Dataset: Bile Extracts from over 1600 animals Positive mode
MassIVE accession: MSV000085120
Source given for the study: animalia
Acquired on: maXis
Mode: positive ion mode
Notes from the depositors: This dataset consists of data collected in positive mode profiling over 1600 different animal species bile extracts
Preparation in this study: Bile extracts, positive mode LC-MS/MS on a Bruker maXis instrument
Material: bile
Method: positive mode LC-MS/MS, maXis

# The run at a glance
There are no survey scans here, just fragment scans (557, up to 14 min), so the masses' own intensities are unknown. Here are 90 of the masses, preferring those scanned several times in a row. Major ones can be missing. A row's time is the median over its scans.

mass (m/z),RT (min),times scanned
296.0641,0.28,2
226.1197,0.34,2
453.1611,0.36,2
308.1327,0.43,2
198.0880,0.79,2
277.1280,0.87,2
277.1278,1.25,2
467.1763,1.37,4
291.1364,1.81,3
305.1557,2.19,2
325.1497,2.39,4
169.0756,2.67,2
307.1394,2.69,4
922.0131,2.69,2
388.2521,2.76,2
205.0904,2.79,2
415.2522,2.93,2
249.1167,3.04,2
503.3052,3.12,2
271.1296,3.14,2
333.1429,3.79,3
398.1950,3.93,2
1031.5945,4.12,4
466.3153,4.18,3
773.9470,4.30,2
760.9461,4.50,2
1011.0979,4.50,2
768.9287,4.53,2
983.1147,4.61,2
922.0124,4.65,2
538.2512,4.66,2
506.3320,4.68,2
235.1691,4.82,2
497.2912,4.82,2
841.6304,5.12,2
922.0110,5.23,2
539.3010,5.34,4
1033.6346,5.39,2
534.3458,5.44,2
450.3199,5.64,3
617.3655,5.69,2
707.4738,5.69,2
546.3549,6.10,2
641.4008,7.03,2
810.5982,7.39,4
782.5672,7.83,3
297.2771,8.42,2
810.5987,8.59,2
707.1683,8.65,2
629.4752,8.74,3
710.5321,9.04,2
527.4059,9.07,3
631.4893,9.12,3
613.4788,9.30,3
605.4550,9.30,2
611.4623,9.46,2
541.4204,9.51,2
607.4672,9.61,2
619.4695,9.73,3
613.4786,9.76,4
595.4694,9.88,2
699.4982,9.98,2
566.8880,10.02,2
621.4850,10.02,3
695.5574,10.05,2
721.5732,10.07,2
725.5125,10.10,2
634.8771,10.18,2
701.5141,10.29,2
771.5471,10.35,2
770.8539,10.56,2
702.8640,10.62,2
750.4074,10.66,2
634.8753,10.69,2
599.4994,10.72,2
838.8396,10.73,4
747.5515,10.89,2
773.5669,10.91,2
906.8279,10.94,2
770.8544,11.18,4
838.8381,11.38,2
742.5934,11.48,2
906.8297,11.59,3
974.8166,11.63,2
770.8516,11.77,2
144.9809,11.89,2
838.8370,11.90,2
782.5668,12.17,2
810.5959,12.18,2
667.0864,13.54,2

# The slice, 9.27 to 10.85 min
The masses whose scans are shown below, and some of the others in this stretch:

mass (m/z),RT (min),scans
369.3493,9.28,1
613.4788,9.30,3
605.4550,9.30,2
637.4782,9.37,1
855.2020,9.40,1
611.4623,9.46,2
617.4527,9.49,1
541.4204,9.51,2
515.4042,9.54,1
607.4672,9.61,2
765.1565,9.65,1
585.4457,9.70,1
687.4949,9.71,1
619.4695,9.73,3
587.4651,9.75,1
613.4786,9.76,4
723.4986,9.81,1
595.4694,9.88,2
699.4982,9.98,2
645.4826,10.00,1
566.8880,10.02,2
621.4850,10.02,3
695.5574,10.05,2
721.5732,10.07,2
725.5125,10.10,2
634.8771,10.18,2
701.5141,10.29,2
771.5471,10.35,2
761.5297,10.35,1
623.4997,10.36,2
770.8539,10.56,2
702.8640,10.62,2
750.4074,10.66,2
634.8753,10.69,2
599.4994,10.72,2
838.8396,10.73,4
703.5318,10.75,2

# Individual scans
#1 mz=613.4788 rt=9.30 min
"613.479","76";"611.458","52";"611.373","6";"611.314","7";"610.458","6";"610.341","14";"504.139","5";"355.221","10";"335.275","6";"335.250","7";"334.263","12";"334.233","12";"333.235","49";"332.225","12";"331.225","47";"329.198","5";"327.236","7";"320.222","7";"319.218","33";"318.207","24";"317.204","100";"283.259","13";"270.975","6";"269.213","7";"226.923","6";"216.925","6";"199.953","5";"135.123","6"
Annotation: Tentative composition C39H65O5+. A better scan would help confirm this. Some main peaks are unassigned, so the spectrum may be mixed.

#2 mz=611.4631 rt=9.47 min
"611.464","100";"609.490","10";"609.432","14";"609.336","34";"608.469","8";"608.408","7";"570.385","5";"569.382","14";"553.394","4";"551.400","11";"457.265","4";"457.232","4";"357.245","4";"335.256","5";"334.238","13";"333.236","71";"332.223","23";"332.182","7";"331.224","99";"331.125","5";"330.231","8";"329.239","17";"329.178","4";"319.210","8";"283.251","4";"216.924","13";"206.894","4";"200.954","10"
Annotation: Tentative composition C39H63O5+. A better scan would help confirm this.

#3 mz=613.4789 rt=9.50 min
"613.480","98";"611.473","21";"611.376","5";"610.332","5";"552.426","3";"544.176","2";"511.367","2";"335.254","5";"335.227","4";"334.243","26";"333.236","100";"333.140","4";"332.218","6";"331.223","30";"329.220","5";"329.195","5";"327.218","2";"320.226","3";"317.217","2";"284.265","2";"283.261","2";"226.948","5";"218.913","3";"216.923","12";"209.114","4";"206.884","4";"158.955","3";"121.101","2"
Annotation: Tentative composition C39H65O5+. A better scan would help confirm this. Some main peaks are unassigned, so the spectrum may be mixed.

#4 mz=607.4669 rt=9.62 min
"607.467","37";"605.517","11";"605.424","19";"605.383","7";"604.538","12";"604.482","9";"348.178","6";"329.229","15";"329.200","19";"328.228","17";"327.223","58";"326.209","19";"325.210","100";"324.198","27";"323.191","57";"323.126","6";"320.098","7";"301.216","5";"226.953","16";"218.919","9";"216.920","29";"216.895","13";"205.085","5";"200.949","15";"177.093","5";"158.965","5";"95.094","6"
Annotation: Tentative composition C38H64NaO4+. A better scan would help confirm this. Some main peaks are unassigned, so the spectrum may be mixed.

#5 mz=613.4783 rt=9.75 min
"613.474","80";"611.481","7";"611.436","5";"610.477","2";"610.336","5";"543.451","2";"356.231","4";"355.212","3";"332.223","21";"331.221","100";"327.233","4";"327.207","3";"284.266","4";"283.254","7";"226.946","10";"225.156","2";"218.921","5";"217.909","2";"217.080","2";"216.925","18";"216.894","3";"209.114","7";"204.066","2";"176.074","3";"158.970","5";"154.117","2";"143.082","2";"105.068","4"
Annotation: Tentative composition C37H66NaO5+. Another ion of the same compound would help confirm this. Confidence 0.74.
Fragment ions:
- m/z 613.474 C37H66NaO5+ (precursor)
- m/z 331.221 C19H32NaO3+
- m/z 209.114 C10H18NaO3+

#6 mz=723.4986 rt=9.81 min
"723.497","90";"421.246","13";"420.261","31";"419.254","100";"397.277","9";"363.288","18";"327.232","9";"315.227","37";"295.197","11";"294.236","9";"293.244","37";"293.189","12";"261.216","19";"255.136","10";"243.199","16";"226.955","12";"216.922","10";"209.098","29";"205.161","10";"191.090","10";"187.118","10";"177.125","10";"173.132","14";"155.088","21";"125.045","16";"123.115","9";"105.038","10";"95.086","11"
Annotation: By mass alone: 173.132 C13H17+, 95.086 C7H11+. Formula: undetermined. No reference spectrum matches.

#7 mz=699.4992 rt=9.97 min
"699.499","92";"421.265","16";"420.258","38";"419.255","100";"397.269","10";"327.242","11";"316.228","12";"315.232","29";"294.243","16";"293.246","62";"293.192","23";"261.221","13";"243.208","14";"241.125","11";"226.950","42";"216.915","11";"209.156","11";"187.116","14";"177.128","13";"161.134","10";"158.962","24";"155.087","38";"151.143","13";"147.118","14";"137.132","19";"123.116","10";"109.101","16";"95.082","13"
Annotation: By mass alone: 137.132 C10H17+, 123.116 C9H15+, 109.101 C8H13+. Formula: undetermined. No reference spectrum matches.

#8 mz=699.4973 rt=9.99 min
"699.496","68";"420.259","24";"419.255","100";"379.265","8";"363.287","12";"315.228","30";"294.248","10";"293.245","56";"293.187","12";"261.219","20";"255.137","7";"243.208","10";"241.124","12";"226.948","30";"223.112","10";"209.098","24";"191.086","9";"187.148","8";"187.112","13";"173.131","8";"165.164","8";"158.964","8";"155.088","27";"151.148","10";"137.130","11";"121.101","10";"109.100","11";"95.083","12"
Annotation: By mass alone: 165.164 C12H21+, 151.148 C11H19+, 121.101 C9H13+, 109.100 C8H13+. Formula: undetermined. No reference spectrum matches.

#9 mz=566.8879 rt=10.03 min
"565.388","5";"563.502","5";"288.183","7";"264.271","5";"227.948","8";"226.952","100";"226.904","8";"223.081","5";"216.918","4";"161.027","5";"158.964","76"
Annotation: Likely salt cluster ion. Confidence 0.86.

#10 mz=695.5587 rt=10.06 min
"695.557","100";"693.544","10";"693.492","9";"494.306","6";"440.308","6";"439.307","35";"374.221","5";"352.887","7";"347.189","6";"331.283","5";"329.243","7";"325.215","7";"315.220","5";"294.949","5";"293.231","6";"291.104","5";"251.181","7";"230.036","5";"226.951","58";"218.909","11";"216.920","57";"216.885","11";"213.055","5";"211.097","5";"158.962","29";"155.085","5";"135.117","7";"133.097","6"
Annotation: By mass alone: 155.085 C12H11+, 135.117 C10H15+. Formula: undetermined. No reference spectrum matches.

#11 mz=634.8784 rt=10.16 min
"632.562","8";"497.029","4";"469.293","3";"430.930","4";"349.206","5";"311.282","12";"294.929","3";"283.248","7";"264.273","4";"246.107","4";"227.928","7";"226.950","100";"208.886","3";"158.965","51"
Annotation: Likely salt cluster ion. Confidence 0.80.

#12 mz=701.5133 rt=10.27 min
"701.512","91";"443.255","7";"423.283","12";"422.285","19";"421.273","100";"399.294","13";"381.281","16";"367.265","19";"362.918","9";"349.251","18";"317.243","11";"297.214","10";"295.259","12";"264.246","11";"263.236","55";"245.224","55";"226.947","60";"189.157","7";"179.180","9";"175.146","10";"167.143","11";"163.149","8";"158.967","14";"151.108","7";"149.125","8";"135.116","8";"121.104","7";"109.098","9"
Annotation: By mass alone: 135.116 C10H15+. Formula: undetermined. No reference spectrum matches.

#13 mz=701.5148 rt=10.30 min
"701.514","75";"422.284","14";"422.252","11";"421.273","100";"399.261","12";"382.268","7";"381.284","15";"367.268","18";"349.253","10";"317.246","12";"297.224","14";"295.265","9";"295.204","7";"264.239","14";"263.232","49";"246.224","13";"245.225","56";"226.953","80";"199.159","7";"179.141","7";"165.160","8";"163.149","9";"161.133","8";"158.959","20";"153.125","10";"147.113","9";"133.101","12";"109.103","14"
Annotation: By mass alone: 133.101 C10H13+. Formula: undetermined. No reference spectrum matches.

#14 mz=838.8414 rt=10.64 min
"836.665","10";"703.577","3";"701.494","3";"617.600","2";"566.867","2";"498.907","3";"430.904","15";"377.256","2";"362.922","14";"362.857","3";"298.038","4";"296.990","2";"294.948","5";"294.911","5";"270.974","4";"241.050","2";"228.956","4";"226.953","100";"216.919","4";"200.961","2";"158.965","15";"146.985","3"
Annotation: Likely salt cluster ion. Confidence 0.89.

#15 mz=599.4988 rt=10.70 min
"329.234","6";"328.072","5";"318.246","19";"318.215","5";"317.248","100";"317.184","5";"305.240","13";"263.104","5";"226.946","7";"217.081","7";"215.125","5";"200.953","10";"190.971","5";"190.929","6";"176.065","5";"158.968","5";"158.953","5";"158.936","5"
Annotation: Ion C37H68NaO4+, likely [M+Na]+ of C37H68O4; structure open. Confidence 0.86.
Chance of each structure for C37H68O4 [M+Na]+:
- 8-[(Z)-octadec-9-enoyl]oxynonadec-9-enoic acid, CCCCCCCCC=CCCCCCCCC(=O)OC(C=CCCCCCCCCC)CCCCCCC(=O)O 19%
- methyl (Z,12R)-12-[(Z)-octadec-9-enoyl]oxyoctadec-9-enoate, CCCCCCCCC=CCCCCCCCC(=O)OC(CC=CCCCCCCCC(=O)OC)CCCCCC 9%
- 9-[(9Z,12Z)-nonadeca-9,12-dienoyl]oxyoctadecanoic acid, CCCCCCC=CCC=CCCCCCCCC(=O)OC(CCCCCCCCC)CCCCCCCC(=O)O 5%
- something else 67%
Fragment ions:
- m/z 317.248 C21H33O2+
- m/z 217.081 C11H14NaO3+

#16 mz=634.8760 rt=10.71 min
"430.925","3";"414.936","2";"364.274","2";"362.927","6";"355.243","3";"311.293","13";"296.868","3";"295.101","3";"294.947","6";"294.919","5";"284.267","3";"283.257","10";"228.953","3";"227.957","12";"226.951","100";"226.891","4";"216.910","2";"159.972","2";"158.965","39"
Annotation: Likely salt cluster ion. Confidence 0.80.

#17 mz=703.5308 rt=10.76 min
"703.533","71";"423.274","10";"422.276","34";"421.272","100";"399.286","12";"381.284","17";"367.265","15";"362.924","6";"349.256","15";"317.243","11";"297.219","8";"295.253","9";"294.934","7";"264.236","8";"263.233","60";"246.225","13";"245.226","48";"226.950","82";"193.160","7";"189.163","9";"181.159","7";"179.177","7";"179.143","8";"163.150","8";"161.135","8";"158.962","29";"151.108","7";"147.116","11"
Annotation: By mass alone: 147.116 C11H15+. Formula: undetermined. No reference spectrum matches.

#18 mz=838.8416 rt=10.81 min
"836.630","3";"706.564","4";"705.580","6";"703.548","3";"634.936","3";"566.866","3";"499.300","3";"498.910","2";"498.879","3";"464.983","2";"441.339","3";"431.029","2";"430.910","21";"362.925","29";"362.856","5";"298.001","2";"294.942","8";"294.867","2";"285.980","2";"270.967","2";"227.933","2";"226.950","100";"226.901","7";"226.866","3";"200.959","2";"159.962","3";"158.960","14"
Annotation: Likely salt cluster ion. Confidence 0.89.

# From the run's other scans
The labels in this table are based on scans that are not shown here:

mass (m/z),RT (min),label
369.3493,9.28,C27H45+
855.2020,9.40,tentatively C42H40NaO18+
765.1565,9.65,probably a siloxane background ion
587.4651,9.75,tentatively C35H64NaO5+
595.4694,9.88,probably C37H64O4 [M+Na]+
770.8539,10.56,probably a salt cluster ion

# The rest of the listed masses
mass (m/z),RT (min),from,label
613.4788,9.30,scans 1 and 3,tentatively C39H65O5+ (the spectrum may be mixed)
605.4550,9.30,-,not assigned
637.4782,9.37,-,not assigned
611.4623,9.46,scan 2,tentatively C39H63O5+
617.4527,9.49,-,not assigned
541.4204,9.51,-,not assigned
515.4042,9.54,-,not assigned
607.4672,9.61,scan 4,tentatively C38H64NaO4+ (the spectrum may be mixed)
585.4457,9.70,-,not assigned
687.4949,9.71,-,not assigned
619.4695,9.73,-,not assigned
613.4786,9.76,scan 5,tentatively C37H66NaO5+
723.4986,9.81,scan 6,not assigned
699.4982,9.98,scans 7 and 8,not assigned
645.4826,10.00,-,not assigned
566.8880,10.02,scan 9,probably a salt cluster ion
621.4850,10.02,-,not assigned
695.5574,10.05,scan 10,not assigned
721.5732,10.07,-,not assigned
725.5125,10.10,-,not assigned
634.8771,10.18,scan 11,probably a salt cluster ion
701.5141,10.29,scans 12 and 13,not assigned
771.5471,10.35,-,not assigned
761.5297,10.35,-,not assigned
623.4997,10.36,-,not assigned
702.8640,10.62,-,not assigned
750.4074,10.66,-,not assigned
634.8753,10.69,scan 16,probably a salt cluster ion
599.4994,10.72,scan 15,probably C37H68O4 [M+Na]+
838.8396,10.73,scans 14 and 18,probably a salt cluster ion
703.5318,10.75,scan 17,not assigned